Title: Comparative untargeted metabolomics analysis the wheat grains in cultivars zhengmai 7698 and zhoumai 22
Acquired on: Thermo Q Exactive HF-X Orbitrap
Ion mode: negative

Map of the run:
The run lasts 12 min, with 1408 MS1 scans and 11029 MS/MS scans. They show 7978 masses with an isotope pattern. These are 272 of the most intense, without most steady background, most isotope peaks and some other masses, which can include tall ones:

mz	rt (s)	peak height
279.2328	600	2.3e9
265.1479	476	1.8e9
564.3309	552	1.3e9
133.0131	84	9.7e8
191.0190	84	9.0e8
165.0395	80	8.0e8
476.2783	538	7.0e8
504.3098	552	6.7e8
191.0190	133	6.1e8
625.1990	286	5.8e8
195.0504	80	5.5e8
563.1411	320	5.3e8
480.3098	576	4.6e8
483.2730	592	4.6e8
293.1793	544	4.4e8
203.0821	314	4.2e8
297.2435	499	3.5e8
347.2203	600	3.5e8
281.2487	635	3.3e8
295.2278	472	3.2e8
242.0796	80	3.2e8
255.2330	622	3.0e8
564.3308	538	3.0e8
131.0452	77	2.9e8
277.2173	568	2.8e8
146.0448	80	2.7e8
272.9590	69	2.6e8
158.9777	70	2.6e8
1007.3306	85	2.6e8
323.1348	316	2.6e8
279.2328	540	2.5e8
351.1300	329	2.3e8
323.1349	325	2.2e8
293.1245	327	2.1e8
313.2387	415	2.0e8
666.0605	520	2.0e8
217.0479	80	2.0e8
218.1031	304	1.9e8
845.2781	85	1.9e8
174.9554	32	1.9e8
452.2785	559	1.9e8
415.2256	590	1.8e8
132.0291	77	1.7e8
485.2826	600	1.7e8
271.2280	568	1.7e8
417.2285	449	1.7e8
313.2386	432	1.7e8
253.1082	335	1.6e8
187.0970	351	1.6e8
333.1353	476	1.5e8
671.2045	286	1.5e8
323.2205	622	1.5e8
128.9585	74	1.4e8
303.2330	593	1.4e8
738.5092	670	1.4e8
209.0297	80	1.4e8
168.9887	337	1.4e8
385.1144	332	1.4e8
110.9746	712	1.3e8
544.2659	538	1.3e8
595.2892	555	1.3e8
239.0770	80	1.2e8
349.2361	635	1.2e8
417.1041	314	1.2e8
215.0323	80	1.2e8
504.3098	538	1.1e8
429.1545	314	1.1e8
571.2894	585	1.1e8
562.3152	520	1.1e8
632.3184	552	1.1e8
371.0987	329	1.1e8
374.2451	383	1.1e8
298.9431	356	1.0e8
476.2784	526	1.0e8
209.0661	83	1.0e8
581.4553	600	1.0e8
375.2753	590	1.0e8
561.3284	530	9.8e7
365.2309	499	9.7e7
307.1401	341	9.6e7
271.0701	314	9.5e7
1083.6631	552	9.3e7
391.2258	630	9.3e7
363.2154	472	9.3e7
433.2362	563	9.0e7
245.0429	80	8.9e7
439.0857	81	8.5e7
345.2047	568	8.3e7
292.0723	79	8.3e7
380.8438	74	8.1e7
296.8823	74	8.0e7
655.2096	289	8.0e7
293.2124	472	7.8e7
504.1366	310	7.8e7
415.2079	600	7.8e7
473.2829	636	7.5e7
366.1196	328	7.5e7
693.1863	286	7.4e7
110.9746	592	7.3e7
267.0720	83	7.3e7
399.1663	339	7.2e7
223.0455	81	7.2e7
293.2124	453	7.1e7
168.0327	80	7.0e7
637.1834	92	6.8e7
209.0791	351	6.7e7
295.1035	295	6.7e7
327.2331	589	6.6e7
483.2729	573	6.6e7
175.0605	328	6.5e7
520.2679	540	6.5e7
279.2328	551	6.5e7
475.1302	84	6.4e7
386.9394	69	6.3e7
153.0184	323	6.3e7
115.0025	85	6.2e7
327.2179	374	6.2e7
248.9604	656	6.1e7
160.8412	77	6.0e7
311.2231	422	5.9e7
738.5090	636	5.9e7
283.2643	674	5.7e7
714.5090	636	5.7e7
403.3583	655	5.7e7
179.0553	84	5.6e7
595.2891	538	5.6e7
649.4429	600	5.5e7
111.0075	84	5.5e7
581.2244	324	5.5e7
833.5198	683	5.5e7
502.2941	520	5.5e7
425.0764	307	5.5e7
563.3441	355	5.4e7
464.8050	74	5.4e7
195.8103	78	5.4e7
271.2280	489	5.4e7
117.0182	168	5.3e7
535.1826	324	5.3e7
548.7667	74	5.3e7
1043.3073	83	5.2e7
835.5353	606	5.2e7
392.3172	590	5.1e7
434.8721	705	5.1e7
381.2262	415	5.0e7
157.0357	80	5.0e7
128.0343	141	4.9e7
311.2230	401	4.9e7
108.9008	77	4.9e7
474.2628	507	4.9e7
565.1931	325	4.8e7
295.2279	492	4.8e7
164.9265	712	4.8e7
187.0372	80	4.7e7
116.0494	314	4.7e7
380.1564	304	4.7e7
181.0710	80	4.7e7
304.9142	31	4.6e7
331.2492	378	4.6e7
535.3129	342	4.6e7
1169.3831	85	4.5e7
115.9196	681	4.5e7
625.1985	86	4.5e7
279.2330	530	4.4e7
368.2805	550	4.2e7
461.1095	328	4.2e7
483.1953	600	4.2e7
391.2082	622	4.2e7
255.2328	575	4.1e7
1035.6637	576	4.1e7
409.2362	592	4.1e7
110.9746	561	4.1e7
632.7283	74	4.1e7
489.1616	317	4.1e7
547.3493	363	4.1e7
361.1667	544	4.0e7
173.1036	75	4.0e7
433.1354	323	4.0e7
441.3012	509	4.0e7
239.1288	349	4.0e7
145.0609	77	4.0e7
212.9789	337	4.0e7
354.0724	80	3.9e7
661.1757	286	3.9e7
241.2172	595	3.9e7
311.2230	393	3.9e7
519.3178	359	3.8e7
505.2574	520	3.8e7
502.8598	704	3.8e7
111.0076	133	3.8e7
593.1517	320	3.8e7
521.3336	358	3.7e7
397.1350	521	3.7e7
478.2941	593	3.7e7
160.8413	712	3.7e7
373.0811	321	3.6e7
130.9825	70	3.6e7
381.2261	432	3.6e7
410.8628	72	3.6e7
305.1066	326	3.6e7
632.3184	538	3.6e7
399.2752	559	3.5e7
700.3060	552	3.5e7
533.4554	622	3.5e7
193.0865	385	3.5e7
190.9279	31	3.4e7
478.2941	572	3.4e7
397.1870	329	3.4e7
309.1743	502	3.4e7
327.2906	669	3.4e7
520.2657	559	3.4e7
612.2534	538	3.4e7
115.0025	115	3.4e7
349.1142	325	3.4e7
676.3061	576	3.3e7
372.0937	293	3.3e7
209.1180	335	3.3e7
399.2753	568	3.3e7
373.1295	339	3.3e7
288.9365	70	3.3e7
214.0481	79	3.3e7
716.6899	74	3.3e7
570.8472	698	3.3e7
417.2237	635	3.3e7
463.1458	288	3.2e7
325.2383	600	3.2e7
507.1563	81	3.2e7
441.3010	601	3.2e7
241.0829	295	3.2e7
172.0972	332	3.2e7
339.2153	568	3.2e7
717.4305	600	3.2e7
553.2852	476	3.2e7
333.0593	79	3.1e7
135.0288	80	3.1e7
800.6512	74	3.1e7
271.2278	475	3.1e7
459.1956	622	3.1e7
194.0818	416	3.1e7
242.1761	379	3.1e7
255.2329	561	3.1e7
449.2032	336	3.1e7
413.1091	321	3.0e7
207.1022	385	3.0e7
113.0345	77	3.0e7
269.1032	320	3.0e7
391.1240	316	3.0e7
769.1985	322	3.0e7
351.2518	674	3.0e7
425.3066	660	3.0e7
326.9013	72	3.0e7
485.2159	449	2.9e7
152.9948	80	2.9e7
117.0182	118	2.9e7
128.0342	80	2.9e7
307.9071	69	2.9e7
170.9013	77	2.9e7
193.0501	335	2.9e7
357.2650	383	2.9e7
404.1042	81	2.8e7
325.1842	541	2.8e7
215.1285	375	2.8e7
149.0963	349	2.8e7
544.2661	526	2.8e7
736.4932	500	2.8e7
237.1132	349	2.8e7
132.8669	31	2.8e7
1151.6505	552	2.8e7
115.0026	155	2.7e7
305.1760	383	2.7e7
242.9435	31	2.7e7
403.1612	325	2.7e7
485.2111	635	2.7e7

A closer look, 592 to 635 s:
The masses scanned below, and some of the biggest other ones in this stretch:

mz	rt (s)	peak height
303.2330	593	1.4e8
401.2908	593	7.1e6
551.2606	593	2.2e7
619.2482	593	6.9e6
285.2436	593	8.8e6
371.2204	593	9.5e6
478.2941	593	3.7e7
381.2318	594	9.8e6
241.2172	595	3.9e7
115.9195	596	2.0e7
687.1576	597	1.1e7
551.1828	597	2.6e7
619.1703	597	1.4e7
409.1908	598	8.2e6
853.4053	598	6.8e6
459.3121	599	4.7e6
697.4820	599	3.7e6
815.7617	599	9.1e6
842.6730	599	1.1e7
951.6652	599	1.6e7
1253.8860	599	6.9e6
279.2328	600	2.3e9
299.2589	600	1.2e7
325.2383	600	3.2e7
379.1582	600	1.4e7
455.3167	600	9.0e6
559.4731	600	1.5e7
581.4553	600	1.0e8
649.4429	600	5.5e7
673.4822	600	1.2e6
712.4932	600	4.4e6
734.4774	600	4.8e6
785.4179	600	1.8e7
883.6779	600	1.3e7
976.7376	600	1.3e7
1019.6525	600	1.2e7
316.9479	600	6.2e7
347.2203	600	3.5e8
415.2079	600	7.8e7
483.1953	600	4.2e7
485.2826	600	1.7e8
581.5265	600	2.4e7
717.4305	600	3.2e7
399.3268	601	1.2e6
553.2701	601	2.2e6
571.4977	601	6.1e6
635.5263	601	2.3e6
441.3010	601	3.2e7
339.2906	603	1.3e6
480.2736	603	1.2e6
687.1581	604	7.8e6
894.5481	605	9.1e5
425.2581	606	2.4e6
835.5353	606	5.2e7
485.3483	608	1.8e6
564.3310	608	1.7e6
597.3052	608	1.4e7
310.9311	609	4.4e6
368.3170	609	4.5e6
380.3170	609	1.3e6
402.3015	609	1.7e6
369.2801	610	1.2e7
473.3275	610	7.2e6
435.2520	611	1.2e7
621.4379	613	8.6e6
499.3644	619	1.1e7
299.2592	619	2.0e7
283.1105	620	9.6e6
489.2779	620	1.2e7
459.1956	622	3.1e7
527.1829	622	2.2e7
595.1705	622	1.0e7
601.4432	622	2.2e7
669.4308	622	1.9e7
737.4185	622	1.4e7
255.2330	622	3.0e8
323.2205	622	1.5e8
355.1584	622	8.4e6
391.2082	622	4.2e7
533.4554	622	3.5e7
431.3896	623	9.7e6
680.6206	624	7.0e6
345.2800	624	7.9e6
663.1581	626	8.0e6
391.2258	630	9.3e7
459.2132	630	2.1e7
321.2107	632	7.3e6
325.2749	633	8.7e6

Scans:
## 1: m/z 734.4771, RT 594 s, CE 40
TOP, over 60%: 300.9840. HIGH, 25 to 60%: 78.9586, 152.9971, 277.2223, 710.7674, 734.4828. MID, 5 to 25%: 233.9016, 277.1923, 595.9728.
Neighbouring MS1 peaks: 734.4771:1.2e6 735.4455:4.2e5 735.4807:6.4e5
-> Ion formula probably C41H69NO8P-.

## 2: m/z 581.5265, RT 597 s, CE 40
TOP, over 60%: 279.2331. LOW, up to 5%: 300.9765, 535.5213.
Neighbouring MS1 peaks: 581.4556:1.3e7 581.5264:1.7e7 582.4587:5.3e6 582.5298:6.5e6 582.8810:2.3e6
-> Ion formula probably C35H69N2O4-. This ion alone may not settle the call.

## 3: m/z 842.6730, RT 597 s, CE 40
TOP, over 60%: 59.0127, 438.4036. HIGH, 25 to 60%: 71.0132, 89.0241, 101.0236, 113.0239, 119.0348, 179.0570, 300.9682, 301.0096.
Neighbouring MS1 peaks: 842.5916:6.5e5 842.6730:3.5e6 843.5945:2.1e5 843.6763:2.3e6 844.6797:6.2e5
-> Ion formula probably C48H92NO10-. A better scan would help confirm this.
Assigned peaks: 59.0127: C2H3O2-; 71.0132: C3H3O2-; 89.0241: C3H5O3-; 101.0236: C4H5O3-; 113.0239: C5H5O3-; 119.0348: C4H7O4-; 179.0570: C9H9NO3-•

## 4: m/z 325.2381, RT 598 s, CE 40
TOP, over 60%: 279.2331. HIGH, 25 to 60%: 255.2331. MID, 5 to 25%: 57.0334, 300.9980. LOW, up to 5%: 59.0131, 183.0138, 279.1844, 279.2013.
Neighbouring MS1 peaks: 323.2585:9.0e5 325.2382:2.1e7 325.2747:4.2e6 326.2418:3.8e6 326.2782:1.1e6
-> Ion formula probably C19H33O4-.

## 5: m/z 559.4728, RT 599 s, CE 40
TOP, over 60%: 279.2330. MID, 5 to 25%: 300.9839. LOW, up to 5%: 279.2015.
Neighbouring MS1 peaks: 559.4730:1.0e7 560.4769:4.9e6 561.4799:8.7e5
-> Appears at about the same time as scan 4, and the two masses fit one molecule, C18H32O2, as [M+HCOO]- there and [2M-H]- here. The ion is then C36H63O4-.

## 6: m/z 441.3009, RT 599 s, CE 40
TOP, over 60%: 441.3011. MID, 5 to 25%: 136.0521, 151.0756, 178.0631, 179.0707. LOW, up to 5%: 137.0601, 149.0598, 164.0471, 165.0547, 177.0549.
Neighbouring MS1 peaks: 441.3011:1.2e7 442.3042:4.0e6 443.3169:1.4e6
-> No confident formula. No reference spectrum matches.

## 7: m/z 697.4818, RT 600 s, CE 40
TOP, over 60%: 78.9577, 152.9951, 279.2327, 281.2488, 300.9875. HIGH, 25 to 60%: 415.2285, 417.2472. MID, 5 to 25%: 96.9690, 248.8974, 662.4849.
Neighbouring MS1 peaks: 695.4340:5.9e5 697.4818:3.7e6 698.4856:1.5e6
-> Ion formula C39H70O8P-; adduct and structure open.

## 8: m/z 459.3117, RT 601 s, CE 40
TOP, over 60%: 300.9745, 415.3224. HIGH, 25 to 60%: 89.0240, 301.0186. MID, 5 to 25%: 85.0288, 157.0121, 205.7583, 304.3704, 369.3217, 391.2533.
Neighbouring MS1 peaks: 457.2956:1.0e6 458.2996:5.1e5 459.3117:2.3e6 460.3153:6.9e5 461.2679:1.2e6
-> No confident formula. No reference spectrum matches.

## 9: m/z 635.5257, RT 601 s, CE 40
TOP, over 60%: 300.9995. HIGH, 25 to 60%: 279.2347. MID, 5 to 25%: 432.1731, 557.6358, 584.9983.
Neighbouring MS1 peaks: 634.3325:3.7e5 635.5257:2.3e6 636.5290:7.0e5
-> Ion formula probably C39H71O6-. Some main peaks are unassigned, so the spectrum may be mixed.

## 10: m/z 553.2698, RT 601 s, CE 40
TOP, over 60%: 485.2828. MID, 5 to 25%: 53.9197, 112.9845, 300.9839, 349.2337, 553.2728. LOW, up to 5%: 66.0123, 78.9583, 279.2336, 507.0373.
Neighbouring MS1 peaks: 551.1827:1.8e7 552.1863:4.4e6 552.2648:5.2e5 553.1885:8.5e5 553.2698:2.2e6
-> Ion formula probably C30H43NaO6P-. This ion alone may not settle the call.

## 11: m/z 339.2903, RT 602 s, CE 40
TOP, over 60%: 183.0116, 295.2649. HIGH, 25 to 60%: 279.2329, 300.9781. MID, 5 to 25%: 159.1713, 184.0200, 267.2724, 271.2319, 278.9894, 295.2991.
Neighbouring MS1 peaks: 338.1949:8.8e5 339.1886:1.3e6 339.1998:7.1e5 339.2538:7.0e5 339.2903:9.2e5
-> Ion formula probably C21H39O3-. The spectrum may be mixed.

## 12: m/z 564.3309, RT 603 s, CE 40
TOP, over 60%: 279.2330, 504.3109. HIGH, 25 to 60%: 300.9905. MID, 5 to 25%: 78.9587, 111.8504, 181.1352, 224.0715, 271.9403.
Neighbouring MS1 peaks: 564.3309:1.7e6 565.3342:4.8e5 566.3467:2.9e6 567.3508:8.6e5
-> Ion formula probably C27H51NO9P-.

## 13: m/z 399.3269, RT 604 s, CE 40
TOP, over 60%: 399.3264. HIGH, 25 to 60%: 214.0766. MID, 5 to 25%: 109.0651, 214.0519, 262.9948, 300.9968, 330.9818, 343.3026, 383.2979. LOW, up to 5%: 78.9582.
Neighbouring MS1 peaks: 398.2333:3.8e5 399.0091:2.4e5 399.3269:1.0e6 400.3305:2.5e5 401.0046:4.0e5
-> Ion formula probably C27H43O2-. This ion alone may not settle the call.

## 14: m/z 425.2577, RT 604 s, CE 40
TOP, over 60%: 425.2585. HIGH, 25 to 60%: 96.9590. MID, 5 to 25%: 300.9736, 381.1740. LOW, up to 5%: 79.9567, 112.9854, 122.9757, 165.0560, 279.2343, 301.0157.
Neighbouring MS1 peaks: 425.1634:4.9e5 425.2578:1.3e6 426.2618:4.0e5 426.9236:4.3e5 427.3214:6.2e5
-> Ranked ion formulas (unconfirmed): C20H41O7S- 0.19. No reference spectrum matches.

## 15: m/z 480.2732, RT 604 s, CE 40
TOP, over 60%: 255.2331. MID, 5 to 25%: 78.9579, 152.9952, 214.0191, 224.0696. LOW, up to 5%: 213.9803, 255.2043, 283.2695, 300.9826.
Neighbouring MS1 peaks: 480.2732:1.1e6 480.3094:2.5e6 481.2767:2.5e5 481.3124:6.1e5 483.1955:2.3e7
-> Ion formula C22H43NO8P-; adduct and structure open. A better scan would help confirm this. The spectrum may be mixed.

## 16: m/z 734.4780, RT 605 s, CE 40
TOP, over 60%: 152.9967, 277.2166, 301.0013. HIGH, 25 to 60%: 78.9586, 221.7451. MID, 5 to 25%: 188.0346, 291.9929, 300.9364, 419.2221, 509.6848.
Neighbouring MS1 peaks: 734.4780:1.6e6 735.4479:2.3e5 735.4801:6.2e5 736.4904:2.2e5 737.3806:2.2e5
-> Ion formula probably C41H69NO8P-. A better scan would help confirm this.

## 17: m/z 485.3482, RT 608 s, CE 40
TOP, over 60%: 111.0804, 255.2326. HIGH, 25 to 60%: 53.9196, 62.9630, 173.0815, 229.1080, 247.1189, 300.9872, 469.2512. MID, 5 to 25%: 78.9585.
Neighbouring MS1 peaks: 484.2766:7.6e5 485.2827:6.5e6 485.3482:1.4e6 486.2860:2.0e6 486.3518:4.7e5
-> No confident formula. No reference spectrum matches. The spectrum may be mixed.

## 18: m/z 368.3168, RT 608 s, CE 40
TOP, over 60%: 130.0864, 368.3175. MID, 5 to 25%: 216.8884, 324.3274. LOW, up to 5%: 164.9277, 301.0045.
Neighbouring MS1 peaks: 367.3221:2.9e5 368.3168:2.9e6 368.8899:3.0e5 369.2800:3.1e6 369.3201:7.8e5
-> Ranked ion formulas (unconfirmed): C22H42NO3- 0.61. Top candidate: [M-H]- of C22H43NO3. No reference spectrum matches.

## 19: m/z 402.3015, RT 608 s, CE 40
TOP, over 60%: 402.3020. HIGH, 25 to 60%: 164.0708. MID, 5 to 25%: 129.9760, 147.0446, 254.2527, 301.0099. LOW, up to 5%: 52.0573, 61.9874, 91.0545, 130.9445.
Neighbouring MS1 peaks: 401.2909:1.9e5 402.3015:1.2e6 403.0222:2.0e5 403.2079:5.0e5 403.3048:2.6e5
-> Ranked ion formulas (unconfirmed): C25H40NO3- 0.91. If C25H40NO3-: fragments: 164.0708 C9H10NO2-, 147.0446 C9H7O2-, 91.0545 C7H7-. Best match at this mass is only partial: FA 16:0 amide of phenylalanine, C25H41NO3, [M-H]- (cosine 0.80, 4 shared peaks).

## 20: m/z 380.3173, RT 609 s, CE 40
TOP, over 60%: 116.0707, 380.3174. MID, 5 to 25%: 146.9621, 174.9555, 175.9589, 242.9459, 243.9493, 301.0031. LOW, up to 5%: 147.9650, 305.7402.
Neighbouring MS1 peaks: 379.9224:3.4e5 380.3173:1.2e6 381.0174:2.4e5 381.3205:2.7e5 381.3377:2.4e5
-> Ranked ion formulas (unconfirmed): C23H42NO3- 0.50. Top candidate: [M-H]- of C23H43NO3. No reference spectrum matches.

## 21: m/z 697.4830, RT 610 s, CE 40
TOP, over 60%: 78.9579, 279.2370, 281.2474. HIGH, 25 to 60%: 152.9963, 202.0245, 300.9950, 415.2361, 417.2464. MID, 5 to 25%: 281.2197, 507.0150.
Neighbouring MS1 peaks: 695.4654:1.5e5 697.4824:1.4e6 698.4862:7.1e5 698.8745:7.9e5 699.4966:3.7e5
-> C39H70O8P-; most likely C39H71O8P as [M-H]-. No structure assigned.

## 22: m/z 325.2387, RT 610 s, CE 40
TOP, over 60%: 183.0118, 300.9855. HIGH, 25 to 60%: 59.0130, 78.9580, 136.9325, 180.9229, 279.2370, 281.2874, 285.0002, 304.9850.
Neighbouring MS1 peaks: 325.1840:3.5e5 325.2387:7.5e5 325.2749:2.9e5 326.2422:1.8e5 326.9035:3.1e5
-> Ion formula probably C19H33O4-. The spectrum may be mixed.

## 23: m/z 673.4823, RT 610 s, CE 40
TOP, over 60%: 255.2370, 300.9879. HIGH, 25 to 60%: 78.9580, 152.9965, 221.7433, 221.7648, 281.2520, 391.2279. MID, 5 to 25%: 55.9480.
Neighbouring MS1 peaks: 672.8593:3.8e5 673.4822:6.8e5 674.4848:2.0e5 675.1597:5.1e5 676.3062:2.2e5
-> Ion formula C37H70O8P-; adduct and structure open.

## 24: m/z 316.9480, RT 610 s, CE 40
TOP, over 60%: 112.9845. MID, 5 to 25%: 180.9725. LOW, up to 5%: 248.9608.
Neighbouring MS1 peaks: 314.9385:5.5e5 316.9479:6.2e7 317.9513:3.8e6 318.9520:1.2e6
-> Likely salt cluster ion: C5HO6F6Na2-.

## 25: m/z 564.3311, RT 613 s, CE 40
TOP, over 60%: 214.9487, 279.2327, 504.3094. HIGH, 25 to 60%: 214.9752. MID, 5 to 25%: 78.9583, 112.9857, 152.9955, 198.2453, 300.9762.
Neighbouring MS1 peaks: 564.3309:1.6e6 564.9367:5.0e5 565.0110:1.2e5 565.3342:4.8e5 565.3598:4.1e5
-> Ion formula C27H51NO9P-; adduct and structure open.

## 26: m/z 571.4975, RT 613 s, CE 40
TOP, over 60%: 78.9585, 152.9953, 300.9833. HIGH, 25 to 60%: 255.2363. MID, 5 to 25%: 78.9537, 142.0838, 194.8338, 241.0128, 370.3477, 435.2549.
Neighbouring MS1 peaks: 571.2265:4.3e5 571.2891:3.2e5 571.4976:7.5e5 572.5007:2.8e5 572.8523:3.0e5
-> Ion formula probably C34H68ClN2O2-. This ion alone may not settle the call. The spectrum may be mixed.

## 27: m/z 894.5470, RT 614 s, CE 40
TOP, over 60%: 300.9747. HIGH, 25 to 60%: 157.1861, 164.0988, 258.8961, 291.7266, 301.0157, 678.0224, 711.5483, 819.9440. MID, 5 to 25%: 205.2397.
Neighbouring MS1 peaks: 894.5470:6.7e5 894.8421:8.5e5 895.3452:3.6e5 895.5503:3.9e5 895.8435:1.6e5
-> Ion formula probably C48H81NO12P-. A better scan would help confirm this. The spectrum may be mixed.

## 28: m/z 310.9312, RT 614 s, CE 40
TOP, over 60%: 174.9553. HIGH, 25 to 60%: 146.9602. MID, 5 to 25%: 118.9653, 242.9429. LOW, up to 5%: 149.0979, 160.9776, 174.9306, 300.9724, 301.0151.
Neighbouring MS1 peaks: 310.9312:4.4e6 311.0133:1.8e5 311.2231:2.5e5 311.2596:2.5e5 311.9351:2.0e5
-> Reads as inorganic or metal-containing ion.

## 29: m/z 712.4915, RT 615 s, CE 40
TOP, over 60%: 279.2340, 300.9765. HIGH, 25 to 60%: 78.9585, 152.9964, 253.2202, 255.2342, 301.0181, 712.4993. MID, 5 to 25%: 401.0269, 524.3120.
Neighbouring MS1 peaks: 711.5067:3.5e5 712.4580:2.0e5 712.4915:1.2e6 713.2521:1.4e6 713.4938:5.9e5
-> Ion formula probably C39H71NO8P-.

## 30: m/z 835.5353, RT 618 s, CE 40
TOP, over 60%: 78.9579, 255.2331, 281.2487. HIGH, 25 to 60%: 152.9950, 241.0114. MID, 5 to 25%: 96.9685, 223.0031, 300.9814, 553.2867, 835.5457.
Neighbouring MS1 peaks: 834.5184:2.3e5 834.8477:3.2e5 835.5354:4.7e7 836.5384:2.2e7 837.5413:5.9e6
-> Ion formula C43H80O13P-; adduct and structure open.

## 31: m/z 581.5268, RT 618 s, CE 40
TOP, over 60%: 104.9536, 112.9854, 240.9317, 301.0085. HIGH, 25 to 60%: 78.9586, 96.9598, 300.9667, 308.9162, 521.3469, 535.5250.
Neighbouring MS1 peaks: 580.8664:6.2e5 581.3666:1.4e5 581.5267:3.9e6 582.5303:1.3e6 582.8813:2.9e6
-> Ion formula probably C35H69N2O4-. This ion alone may not settle the call. Some main peaks are unassigned, so the spectrum may be mixed.

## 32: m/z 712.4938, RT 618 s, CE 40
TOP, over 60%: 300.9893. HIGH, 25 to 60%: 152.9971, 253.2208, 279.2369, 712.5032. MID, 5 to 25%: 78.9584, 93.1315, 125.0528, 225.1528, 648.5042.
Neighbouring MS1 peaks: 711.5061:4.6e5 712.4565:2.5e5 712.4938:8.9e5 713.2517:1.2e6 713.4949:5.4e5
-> Ion formula probably C39H71NO8P-. A better scan would help confirm this.

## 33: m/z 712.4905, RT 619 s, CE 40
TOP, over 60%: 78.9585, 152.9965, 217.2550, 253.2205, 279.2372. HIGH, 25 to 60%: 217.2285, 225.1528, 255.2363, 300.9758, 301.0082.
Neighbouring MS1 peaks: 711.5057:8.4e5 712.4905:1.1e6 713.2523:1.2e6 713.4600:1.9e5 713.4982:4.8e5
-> Ion formula C39H71NO8P-; adduct and structure open. Some main peaks are unassigned, so the spectrum may be mixed.

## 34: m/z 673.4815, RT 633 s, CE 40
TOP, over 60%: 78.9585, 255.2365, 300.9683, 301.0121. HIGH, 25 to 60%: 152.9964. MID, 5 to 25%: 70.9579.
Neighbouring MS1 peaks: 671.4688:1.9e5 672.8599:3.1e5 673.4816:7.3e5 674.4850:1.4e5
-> Ion formula C37H70O8P-; adduct and structure open.

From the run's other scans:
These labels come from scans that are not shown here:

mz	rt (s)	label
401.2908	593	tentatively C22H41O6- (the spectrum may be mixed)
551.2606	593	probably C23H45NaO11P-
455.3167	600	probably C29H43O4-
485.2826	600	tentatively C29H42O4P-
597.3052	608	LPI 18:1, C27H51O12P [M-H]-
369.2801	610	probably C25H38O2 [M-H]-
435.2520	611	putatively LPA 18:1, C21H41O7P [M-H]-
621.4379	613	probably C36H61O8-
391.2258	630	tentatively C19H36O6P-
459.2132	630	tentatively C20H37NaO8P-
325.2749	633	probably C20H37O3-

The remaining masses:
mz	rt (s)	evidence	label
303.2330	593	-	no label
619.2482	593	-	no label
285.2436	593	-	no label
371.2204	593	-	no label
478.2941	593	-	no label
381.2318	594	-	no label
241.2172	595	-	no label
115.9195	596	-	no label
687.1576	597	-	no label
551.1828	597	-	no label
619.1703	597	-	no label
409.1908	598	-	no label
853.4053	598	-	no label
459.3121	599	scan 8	no label
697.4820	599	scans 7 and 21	probably C39H71O8P [M-H]-
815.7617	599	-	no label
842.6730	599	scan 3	tentatively C48H92NO10-
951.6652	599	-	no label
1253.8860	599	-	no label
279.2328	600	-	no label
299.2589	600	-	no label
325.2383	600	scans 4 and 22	tentatively C19H33O4-, which with 347.2203 and 559.4731 fits [M+HCOO]- of C18H32O2
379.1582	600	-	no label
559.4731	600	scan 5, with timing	probably [2M-H]- of the molecule that gives 325.2383 (tentatively C18H32O2)
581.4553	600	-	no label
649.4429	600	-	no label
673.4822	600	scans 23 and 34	probably C37H70O8P-
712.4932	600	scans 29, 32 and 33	tentatively C39H71NO8P-
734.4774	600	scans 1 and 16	tentatively C41H69NO8P-
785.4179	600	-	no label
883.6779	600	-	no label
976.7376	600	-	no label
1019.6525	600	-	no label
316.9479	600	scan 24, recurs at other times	probably a salt cluster ion (perhaps background, or a peak's tail)
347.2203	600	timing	probably [M-H+HCOONa]- of the molecule that gives 325.2383 (tentatively C18H32O2)
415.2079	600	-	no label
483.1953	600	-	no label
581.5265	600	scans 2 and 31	tentatively C35H69N2O4-
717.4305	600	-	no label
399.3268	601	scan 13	tentatively C27H43O2-
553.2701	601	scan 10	tentatively C30H43NaO6P-
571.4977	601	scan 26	tentatively C34H68ClN2O2- (the spectrum may be mixed)
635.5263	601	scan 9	tentatively C39H71O6- (the spectrum may be mixed)
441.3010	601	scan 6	no label
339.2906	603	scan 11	tentatively C21H39O3- (the spectrum may be mixed)
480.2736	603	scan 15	probably C22H43NO8P- (the spectrum may be mixed)
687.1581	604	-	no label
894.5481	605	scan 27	tentatively C48H81NO12P- (the spectrum may be mixed)
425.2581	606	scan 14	no label
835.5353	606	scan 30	probably C43H80O13P-
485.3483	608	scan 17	no label
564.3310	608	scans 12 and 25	tentatively C27H51NO9P-
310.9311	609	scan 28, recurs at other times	probably an inorganic or metal-containing ion (perhaps background, or a peak's tail)
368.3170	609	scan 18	no label
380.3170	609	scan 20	no label
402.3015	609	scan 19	no label
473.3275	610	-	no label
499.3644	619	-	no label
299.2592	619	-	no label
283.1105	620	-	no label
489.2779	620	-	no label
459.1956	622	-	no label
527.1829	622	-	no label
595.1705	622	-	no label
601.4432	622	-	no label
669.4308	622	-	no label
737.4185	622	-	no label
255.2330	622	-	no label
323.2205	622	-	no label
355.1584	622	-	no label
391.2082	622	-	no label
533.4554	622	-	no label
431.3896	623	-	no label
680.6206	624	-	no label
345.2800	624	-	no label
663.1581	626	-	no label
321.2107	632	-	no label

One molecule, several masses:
- At 600 s, 3 masses probably come from one molecule, C18H32O2: 325.2383 [M+HCOO]-, 347.2203 [M-H+HCOONa]- and 559.4731 [2M-H]-.